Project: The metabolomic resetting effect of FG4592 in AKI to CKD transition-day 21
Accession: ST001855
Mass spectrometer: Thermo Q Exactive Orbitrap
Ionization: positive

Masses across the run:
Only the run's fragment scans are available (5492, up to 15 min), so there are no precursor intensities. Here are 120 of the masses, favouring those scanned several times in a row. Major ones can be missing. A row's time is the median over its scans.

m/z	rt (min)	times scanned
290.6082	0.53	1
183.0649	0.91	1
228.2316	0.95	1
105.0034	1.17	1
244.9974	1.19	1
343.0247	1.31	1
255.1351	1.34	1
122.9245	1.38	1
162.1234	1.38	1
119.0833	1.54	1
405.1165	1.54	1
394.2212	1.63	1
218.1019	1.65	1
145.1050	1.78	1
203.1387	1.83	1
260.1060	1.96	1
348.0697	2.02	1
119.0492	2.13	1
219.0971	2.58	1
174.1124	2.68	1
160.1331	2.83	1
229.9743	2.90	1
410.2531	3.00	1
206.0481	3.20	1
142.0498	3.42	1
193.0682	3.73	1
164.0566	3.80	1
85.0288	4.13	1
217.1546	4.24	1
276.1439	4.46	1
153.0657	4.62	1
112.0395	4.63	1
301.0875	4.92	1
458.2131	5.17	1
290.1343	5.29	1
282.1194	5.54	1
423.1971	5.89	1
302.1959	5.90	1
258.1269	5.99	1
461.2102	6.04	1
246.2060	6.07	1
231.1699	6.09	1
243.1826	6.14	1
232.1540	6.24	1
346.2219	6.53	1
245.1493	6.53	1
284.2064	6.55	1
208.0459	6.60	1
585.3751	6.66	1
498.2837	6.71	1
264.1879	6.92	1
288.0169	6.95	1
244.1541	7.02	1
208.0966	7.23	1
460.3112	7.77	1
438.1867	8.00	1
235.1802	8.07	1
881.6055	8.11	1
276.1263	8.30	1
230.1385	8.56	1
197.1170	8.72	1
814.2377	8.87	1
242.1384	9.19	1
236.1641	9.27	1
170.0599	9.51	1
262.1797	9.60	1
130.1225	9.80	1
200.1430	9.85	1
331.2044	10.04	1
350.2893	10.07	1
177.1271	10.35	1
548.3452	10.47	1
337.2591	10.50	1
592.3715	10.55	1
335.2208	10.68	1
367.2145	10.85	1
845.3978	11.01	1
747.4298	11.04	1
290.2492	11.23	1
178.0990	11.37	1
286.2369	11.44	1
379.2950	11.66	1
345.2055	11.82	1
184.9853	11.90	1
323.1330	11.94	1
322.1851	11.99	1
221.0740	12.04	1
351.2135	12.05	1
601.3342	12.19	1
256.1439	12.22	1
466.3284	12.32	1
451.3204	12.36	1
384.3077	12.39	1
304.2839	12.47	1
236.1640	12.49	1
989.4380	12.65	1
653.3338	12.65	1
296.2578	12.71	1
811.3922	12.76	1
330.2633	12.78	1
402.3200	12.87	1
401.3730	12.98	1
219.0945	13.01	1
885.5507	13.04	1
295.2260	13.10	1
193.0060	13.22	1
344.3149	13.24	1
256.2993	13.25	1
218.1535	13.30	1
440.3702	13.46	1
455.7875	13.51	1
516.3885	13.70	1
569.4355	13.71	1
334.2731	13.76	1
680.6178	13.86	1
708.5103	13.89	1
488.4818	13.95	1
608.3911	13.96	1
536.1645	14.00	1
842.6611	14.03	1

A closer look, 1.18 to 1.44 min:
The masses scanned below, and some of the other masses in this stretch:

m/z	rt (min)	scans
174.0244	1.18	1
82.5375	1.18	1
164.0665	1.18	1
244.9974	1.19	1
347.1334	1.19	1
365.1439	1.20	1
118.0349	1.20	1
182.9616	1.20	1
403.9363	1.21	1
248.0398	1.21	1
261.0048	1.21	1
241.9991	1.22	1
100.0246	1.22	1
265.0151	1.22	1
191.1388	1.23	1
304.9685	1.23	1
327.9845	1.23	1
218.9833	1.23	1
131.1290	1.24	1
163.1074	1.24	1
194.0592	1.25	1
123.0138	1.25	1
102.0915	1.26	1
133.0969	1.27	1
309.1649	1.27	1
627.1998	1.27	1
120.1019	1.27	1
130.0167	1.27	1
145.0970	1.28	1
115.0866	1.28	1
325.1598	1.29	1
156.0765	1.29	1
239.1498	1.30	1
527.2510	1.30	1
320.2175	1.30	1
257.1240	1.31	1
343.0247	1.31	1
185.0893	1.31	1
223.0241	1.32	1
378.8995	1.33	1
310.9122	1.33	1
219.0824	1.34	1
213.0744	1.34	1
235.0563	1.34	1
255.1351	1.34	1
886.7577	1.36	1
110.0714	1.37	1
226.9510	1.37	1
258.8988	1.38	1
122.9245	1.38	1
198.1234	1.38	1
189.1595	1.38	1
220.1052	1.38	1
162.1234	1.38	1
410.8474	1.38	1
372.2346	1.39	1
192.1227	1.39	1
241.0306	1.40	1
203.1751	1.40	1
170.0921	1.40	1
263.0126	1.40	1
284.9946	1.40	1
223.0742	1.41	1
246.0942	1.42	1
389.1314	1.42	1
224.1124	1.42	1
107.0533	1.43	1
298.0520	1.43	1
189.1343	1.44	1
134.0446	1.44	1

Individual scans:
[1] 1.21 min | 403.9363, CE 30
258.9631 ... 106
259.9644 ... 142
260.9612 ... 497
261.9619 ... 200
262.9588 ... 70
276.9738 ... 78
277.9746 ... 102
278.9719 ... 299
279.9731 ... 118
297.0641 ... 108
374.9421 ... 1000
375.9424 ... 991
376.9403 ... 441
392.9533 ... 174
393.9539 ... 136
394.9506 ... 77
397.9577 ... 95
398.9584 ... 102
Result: Likely inorganic or metal-containing ion. Confidence 0.80.

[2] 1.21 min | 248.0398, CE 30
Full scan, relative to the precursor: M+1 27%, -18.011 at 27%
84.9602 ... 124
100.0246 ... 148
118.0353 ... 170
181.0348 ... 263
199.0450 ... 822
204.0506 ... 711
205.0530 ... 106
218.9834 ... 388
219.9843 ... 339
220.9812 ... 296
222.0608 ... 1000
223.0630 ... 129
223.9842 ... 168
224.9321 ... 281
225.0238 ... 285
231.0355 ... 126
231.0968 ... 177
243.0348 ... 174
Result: Neutral losses: CO2 to 204.0506. Formula: undetermined. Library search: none.

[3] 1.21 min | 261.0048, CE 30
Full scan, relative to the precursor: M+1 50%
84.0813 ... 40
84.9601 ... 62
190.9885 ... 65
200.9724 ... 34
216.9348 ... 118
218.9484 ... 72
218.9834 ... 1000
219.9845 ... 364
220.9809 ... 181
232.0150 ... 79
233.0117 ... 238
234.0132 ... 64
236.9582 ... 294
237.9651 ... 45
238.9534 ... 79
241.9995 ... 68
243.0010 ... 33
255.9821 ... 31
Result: Likely inorganic or metal-containing ion. Confidence 0.80.

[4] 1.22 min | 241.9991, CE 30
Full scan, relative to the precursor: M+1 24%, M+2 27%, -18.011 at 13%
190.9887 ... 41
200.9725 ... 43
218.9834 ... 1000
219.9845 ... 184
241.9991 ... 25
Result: Likely inorganic or metal-containing ion. Confidence 0.80.

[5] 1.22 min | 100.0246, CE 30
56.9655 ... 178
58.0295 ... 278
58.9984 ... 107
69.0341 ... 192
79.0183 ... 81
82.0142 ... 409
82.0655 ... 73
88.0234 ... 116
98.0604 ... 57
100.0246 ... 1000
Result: Neutral losses: H2O to 82.0142. Formula: undetermined. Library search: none. The spectrum may be mixed.

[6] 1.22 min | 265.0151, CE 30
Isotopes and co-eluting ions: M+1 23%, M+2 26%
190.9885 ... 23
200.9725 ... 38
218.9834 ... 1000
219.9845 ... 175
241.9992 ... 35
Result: Likely inorganic or metal-containing ion. Confidence 0.80.

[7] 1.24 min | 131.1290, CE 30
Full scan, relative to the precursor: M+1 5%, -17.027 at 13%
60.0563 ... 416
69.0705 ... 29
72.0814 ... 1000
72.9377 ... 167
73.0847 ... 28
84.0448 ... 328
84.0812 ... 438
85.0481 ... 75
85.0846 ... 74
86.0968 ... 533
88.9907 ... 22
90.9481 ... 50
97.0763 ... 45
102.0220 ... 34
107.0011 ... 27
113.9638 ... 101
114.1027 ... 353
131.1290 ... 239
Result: Likely Agmatine, N=C(N)NCCCCN (C5H14N4, [M+H]+). This scan alone may not settle the call. Confidence 0.88.
Peak formulas, by exact mass: 72.0814 = C4H10N+ loss of CH5N3; 114.1027 = C5H12N3+ loss of NH3; 131.1290 = C5H15N4+ (precursor)
Possible structures for C5H14N4 [M+H]+ (probability): Agmatine, N=C(N)NCCCCN: 0.88; other: 0.12

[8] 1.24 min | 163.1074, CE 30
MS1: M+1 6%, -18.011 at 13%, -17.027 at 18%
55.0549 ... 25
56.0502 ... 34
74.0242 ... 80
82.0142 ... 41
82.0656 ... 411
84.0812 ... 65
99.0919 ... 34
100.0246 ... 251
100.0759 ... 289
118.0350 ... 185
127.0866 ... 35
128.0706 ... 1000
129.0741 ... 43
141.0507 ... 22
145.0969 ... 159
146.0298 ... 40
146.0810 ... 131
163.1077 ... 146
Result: The ion is C6H15N2O3+. Confidence 1.00.
Peak formulas, by exact mass: 74.0242 = C2H4NO2+ loss of C4H11NO; 82.0656 = C5H8N+; 84.0812 = C5H10N+ loss of CH5NO3; 100.0759 = C5H10NO+ loss of CH5NO2; 128.0706 = C6H10NO2+ loss of H2O + NH3; 145.0969 = C6H13N2O2+ loss of H2O; 146.0810 = C6H12NO3+ loss of NH3; 163.1077 = C6H15N2O3+ (precursor)

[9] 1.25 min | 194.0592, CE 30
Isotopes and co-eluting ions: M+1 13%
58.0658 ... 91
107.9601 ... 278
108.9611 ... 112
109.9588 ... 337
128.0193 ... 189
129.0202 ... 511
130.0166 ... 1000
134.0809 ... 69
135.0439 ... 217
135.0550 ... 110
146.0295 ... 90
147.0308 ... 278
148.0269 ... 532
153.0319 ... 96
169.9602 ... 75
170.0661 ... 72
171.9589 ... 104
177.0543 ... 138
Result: By mass alone: 134.0809 C5H12NO3+, 58.0658 C3H8N+. Formula: undetermined. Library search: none.

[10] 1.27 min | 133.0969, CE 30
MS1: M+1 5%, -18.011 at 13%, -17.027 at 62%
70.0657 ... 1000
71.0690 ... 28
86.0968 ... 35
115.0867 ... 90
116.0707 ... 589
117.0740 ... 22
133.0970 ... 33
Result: Likely Ornithine, NCCCC(N)C(=O)O (C5H12N2O2, [M+H]+). Confidence 0.83.
Peak formulas, by exact mass: 70.0657 = C4H8N+ loss of CH5NO2; 115.0867 = C5H11N2O+ loss of H2O; 116.0707 = C5H10NO2+ loss of NH3; 133.0970 = C5H13N2O2+ (precursor)
Possible structures for C5H12N2O2 [M+H]+ (probability): Ornithine, NCCCC(N)C(=O)O: 0.83; other: 0.17

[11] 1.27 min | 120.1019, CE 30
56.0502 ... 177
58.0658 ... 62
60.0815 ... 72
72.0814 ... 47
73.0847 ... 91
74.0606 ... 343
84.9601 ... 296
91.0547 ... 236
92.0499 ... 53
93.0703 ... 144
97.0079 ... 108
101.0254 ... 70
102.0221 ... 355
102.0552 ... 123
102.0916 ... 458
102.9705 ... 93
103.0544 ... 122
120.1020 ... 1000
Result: Tentative composition C5H14NO2+. The spectrum may be mixed.

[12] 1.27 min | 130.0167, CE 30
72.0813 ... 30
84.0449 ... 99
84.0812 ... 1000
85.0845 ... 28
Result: Formula: undetermined. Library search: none. The spectrum may be mixed.

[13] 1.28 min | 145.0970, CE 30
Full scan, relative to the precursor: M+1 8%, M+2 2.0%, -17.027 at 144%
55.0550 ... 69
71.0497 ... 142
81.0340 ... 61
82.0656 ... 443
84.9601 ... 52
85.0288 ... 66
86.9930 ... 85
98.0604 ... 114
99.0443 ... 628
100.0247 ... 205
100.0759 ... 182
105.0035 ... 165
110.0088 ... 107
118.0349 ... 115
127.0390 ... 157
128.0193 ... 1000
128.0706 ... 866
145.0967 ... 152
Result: Likely formula C6H12N2O2 ([M+H]+, ion C6H13N2O2+). Confidence 0.84.
Peak formulas, by exact mass: 55.0550 = C4H7+ loss of C2H6N2O2; 71.0497 = C4H7O+ loss of C2H6N2O; 81.0340 = C5H5O+; 82.0656 = C5H8N+ loss of CH5NO2; 85.0288 = C4H5O2+ loss of C2H8N2; 98.0604 = C5H8NO+ loss of CH5NO; 99.0443 = C5H7O2+ loss of CH6N2; 100.0759 = C5H10NO+ loss of CH3NO; 128.0706 = C6H10NO2+ loss of NH3; 145.0967 = C6H13N2O2+ (precursor)

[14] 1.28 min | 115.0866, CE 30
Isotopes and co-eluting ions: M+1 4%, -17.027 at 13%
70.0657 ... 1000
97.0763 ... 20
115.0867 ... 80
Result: Elutes with scan 10, and together they fit one molecule, C5H12N2O2, as [M+H]+ there and [M+H-H2O]+ here. That would make the ion C5H11N2O+.
Peak formulas, by exact mass: 70.0657 = C4H8N+ loss of CH3NO; 115.0867 = C5H11N2O+ (precursor)
Possible structures (probability): 3-aminopiperidin-2-one, NC1CCCNC1=O as [M+H]+: 0.34; Ornithine, NCCCC(N)C(=O)O as [M+H-H2O]+: 0.28; prolinamide, NC(=O)C1CCCN1 as [M+H]+: 0.07; other: 0.31

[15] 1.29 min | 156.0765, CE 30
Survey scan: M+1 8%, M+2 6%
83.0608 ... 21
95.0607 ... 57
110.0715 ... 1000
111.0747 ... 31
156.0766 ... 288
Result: [M+H]+ of C6H9N3O2: histidine, NC(Cc1c[nH]cn1)C(=O)O. Confidence 0.91.
Peak formulas, by exact mass: 95.0607 = C5H7N2+ loss of CH3NO2; 110.0715 = C5H8N3+ histidine immonium; 156.0766 = C6H10N3O2+ (precursor)
Possible structures for C6H9N3O2 [M+H]+ (probability): histidine, NC(Cc1c[nH]cn1)C(=O)O: 0.91; other: 0.09

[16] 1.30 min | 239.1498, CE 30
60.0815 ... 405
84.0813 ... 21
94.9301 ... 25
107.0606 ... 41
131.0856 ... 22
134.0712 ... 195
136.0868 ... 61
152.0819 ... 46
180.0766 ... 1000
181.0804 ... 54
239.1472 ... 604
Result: Neutral losses: C3H9N to 180.0766. By mass alone: 136.0868 C7H10N3+, 134.0712 C7H8N3+. Formula: undetermined. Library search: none.

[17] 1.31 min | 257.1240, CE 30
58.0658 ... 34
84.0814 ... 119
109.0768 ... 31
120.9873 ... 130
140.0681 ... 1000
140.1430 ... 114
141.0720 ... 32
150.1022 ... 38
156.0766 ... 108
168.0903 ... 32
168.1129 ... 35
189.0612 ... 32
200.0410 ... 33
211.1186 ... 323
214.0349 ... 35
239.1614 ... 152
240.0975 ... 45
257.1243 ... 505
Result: Neutral losses: CH2O2 to 211.1186. By mass alone: 156.0766 C6H10N3O2+, 84.0814 C5H10N+. Formula: undetermined. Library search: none.

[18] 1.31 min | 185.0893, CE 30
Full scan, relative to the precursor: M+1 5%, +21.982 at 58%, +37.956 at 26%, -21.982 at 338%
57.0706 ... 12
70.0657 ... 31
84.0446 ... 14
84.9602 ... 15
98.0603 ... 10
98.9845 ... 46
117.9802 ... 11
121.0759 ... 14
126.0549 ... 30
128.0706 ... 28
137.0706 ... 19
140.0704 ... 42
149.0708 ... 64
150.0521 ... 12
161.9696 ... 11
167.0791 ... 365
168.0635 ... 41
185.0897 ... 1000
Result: Likely formula C6H14N2O3 ([M+Na]+, ion C6H14N2NaO3+). Confidence 0.91.
Peak formulas, by exact mass: 70.0657 = C4H8N+; 126.0549 = C6H8NO2+; 128.0706 = C6H10NO2+; 167.0791 = C6H12N2NaO2+ loss of H2O; 168.0635 = C6H11NNaO3+ loss of NH3; 185.0897 = C6H14N2NaO3+ (precursor)

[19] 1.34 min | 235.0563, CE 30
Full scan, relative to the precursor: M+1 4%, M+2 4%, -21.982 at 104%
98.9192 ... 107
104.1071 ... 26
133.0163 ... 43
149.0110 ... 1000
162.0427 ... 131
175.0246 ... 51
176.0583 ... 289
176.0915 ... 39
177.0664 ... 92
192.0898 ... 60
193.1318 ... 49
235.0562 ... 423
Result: Tentative composition C6H13KN4NaO2+. Another ion of the same compound would help confirm this. Confidence 0.90.
Peak formulas, by exact mass: 133.0163 = C5H6KN2+; 149.0110 = C5H6KN2O+; 162.0427 = C6H9KN3+; 175.0246 = C5H9KN2NaO+ loss of CH4N2O; 235.0562 = C6H13KN4NaO2+ (precursor)

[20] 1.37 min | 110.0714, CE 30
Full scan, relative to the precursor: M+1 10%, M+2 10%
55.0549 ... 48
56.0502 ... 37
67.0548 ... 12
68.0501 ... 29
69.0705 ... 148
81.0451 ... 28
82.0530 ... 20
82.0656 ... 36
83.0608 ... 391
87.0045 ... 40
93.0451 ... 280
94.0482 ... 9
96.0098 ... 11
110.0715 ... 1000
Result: Likely formula C5H7N3 ([M+H]+, ion C5H8N3+). Confidence 0.88.
Peak formulas, by exact mass: 55.0549 = C4H7+ loss of CHN3; 56.0502 = C3H6N+ loss of C2H2N2; 68.0501 = C4H6N+ loss of CH2N2; 81.0451 = C4H5N2+ loss of CH3N; 83.0608 = C4H7N2+ loss of HCN; 93.0451 = C5H5N2+ loss of NH3; 110.0715 = C5H8N3+ (precursor)

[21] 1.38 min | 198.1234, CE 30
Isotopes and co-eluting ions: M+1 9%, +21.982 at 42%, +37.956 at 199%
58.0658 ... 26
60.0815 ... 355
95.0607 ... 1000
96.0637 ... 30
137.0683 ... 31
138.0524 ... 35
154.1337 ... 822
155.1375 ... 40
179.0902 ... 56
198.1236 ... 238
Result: The ion is C9H16N3O2+. Confidence 1.00.
Peak formulas, by exact mass: 60.0815 = C3H10N+; 95.0607 = C5H7N2+; 154.1337 = C8H16N3+ loss of CO2; 198.1236 = C9H16N3O2+ (precursor)

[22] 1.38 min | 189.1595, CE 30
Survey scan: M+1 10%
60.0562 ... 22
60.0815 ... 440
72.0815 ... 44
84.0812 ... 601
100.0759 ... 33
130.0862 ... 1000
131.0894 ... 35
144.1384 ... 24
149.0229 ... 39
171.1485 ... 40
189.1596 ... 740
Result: Putatively Nepsilon,nepsilon,nepsilon-trimethyllysine (C9H20N2O2, [M+H]+): C[N+](C)(C)CCCCC(N)C(=O)[O-].
Peak formulas, by exact mass: 60.0815 = C3H10N+ protonated trimethylamine; 84.0812 = C5H10N+; 130.0862 = C6H12NO2+ loss of C3H9N; 144.1384 = C8H18NO+ loss of CH3NO; 189.1596 = C9H21N2O2+ (precursor)

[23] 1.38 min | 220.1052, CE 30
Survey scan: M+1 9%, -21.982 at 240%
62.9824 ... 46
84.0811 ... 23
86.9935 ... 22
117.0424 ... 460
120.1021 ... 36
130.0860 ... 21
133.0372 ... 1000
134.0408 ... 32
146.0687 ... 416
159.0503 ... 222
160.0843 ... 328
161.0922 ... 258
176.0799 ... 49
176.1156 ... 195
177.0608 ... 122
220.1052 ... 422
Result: Likely formula C9H15N3O2 ([M+Na]+, ion C9H15N3NaO2+). Confidence 0.97.
Peak formulas, by exact mass: 117.0424 = C5H6N2Na+; 133.0372 = C5H6N2NaO+ loss of C4H9NO; 146.0687 = C6H9N3Na+ loss of C3H6O2; 160.0843 = C7H11N3Na+ loss of C2H4O2; 176.0799 = C7H11N3NaO+ loss of C2H4O; 176.1156 = C8H15N3Na+ loss of CO2; 220.1052 = C9H15N3NaO2+ (precursor)
Possible structures for C9H15N3O2 [M+Na]+ (probability): Hercynine, C[N+](C)(C)C(Cc1cnc[nH]1)C(=O)[O-]: 0.35; 2-[ethyl(methyl)amino]-3-(1H-imidazol-5-yl)propanoic acid, CCN(C)C(Cc1cnc[nH]1)C(=O)O: 0.10; other: 0.55

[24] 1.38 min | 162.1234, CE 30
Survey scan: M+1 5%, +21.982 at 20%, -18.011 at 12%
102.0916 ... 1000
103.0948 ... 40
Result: The ion is C6H16N3O2+. Confidence 0.99.
Peak formulas, by exact mass: 102.0916 = C5H12NO+ loss of CH4N2O

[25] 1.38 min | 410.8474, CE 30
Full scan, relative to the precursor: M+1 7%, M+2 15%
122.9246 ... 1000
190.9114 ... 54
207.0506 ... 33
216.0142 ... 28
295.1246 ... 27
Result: Likely inorganic or metal-containing ion. Confidence 0.80.

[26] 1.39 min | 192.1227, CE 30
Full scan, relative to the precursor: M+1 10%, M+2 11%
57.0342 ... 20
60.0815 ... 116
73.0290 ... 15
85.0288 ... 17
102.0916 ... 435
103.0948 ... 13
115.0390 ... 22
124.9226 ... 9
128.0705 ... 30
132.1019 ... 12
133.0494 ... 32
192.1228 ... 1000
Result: The ion is C8H18NO4+. Confidence 1.00.
Peak formulas, by exact mass: 57.0342 = C3H5O+; 60.0815 = C3H10N+; 102.0916 = C5H12NO+ loss of C3H6O3; 115.0390 = C5H7O3+; 128.0705 = C6H10NO2+; 133.0494 = C5H9O4+ loss of C3H9N; 192.1228 = C8H18NO4+ (precursor)
Possible structures for C8H18NO4 [M]+ (probability): C[N+](C)(C)CC(O)C(O)C(O)C=O (in silico): 0.10; C[N+](C)(C)CC1OC(O)C(O)C1O (in silico): 0.05; other: 0.85

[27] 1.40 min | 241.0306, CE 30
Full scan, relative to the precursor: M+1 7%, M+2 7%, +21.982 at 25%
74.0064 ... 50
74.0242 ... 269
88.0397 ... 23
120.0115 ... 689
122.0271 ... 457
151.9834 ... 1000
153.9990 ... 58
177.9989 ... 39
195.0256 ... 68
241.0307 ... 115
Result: Cystine, C6H12N2O4S2, [M+H]+, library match (level 2). SMILES NC(CSSCC(N)C(=O)O)C(=O)O.
Peak formulas, by exact mass: 74.0064 = C2H4NS+; 74.0242 = C2H4NO2+; 88.0397 = C3H6NO2+; 120.0115 = C3H6NO2S+; 122.0271 = C3H8NO2S+; 151.9834 = C3H6NO2S2+ loss of C3H7NO2; 153.9990 = C3H8NO2S2+ loss of C3H5NO2; 177.9989 = C5H8NO2S2+ loss of CH5NO2; 195.0256 = C5H11N2O2S2+ loss of CH2O2; 241.0307 = C6H13N2O4S2+ (precursor)

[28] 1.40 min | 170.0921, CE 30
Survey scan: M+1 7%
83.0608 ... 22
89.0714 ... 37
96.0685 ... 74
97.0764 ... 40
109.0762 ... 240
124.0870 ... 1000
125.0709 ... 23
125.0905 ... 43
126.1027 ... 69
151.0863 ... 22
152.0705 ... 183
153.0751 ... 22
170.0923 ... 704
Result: Putatively 1-Methyl-L-histidine (C7H11N3O2, [M+H]+): Cn1cnc(CC(N)C(=O)O)c1 Could also be 3-methylhistidine (Cn1cncc1CC(N)C(=O)O).
Peak formulas, by exact mass: 83.0608 = C4H7N2+ loss of C3H5NO2; 89.0714 = C3H9N2O+ loss of C4H3NO; 97.0764 = C5H9N2+ loss of C2H3NO2; 109.0762 = C6H9N2+ loss of CH3NO2; 124.0870 = C6H10N3+ loss of CH2O2; 125.0709 = C6H9N2O+ loss of CH3NO; 170.0923 = C7H12N3O2+ (precursor)

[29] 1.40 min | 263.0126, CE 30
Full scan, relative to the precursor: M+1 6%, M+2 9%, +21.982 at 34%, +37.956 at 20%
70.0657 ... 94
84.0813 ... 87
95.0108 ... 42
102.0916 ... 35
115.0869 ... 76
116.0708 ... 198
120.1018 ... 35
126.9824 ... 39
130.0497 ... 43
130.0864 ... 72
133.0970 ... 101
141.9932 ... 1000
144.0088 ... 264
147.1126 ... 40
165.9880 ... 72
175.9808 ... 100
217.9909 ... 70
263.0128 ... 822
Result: Comes out with scan 27, and the two masses fit one molecule, C6H12N2O4S2, as [M+H]+ there and [M+Na]+ here. Likely Cystine, NC(CSSCC(N)C(=O)O)C(=O)O (C6H12N2O4S2, [M+Na]+). Confidence 0.82.
Peak formulas, by exact mass: 70.0657 = C4H8N+; 84.0813 = C5H10N+; 95.0108 = C3H4NaO2+; 115.0869 = C5H11N2O+; 116.0708 = C5H10NO2+; 130.0497 = C5H8NO3+; 130.0864 = C6H12NO2+; 141.9932 = C3H5NNaO2S+; 144.0088 = C3H7NNaO2S+; 175.9808 = C3H7NNaO2S2+ loss of C3H5NO2; 263.0128 = C6H12N2NaO4S2+ (precursor)
Possible structures for C6H12N2O4S2 [M+Na]+ (probability): Cystine, NC(CSSCC(N)C(=O)O)C(=O)O: 0.82; other: 0.18

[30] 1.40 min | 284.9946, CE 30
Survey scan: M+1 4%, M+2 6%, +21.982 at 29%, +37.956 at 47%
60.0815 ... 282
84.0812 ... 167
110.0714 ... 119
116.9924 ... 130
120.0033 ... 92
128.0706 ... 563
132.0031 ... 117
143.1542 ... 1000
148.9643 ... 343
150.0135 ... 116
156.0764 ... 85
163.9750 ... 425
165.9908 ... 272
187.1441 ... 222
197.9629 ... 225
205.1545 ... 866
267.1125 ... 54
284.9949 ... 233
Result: Comes out with scan 27, and the two masses fit one molecule, C6H12N2O4S2, as [M+H]+ there and [M+2Na-H]+ here. From this scan alone: By mass alone: 84.0812 C5H10N+. Commonly read as 84.0812 (lysine or pipecolate immonium), though other structures fit. Formula: undetermined. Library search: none.

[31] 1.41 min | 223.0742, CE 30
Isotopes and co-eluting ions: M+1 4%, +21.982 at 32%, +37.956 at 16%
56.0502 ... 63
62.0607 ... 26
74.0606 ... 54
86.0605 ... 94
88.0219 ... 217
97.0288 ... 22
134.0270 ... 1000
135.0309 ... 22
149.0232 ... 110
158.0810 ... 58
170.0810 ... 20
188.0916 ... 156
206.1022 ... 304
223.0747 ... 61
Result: Likely Cystathionine, NC(CCSCC(N)C(=O)O)C(=O)O (C7H14N2O4S, [M+H]+). Confidence 0.86. Class: Carboxylic acids and derivatives.
Peak formulas, by exact mass: 56.0502 = C3H6N+; 74.0606 = C3H8NO+; 86.0605 = C4H8NO+; 88.0219 = C3H6NS+; 134.0270 = C4H8NO2S+ loss of C3H7NO2; 158.0810 = C7H12NO3+ loss of H3NOS; 223.0747 = C7H15N2O4S+ (precursor)
Possible structures for C7H14N2O4S [M+H]+ (probability): Cystathionine, NC(CCSCC(N)C(=O)O)C(=O)O: 0.86; other: 0.14

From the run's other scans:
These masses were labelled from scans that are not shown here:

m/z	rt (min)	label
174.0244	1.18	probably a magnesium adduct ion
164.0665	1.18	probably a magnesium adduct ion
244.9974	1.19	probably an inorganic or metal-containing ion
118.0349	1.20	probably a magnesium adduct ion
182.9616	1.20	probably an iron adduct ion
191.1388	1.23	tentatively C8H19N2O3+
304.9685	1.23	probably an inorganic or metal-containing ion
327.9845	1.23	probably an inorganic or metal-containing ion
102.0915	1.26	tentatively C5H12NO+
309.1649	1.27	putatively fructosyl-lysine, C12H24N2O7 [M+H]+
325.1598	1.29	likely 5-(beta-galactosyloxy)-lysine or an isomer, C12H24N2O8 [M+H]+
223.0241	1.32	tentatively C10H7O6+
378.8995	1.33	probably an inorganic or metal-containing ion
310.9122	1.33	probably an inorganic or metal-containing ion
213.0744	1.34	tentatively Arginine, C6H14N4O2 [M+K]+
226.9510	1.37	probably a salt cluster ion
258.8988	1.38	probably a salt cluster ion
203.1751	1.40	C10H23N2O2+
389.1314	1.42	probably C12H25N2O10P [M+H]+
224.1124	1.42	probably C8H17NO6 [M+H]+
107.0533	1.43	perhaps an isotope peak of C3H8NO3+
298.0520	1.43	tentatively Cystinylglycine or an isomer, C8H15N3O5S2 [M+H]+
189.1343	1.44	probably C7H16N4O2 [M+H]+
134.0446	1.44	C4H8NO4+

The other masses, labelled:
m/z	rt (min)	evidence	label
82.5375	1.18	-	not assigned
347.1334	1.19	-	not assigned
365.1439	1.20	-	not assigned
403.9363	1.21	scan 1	probably an inorganic or metal-containing ion
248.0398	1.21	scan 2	not assigned
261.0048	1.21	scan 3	probably an inorganic or metal-containing ion
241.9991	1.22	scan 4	probably an inorganic or metal-containing ion
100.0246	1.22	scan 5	not assigned
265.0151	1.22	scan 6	probably an inorganic or metal-containing ion
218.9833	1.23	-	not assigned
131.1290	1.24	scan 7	likely Agmatine, C5H14N4 [M+H]+
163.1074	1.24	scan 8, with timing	probably [M+H]+ of the molecule that gives 185.0893 (C6H14N2O3)
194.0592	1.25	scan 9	not assigned
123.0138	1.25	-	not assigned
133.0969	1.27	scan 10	likely Ornithine, C5H12N2O2 [M+H]+
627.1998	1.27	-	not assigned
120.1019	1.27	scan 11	tentatively C5H14NO2+ (the spectrum may be mixed)
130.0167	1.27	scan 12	not assigned
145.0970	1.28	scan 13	probably C6H12N2O2 [M+H]+
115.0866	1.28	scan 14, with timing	probably [M+H-H2O]+ of the molecule that gives 133.0969 (likely Ornithine)
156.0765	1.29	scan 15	histidine, C6H9N3O2 [M+H]+
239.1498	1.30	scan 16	not assigned
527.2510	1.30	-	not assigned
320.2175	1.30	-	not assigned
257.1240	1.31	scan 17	not assigned
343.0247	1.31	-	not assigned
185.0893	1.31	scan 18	probably C6H14N2O3 [M+Na]+
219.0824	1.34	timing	probably [M+2Na-H]+ of the molecule that gives 213.0744 (tentatively Arginine)
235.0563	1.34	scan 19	tentatively C6H13KN4NaO2+
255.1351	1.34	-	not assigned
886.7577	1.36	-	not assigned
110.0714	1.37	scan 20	probably C5H7N3 [M+H]+
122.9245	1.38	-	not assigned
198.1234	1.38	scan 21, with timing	probably [M+H]+ of the molecule that gives 220.1052 (C9H15N3O2)
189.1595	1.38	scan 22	putatively Nepsilon,nepsilon,nepsilon-trimethyllysine, C9H20N2O2 [M+H]+
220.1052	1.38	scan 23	probably C9H15N3O2 [M+Na]+
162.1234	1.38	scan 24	C6H16N3O2+
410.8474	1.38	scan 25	probably an inorganic or metal-containing ion
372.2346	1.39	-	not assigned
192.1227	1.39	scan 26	C8H18NO4+
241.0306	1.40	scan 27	putatively Cystine, C6H12N2O4S2 [M+H]+
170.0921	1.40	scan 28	putatively 1-Methyl-L-histidine or an isomer, C7H11N3O2 [M+H]+
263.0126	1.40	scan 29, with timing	probably [M+Na]+ of the molecule that gives 241.0306 (putatively Cystine)
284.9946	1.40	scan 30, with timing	probably [M+2Na-H]+ of the molecule that gives 241.0306 (putatively Cystine)
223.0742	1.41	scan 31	likely Cystathionine, C7H14N2O4S [M+H]+
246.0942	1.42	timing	probably [M+Na]+ of the molecule that gives 224.1124 (C8H17NO6)

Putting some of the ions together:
- At 1.27 min, 2 masses probably come from one molecule, likely Ornithine (C5H12N2O2): 133.0969 [M+H]+ and 115.0866 [M+H-H2O]+.
- At 1.31 min, 2 masses probably come from one molecule, C6H14N2O3: 185.0893 [M+Na]+ and 163.1074 [M+H]+.
- At 1.34 min, 2 masses probably come from one molecule, tentatively Arginine (C6H14N4O2): 213.0744 [M+K]+ and 219.0824 [M+2Na-H]+.
- At 1.38 min, 2 masses probably come from one molecule, C9H15N3O2: 220.1052 [M+Na]+ and 198.1234 [M+H]+.
- At 1.40 min, 3 masses probably come from one molecule, putatively Cystine (C6H12N2O4S2): 241.0306 [M+H]+, 263.0126 [M+Na]+ and 284.9946 [M+2Na-H]+.
- At 1.42 min, 2 masses probably come from one molecule, C8H17NO6: 224.1124 [M+H]+ and 246.0942 [M+Na]+.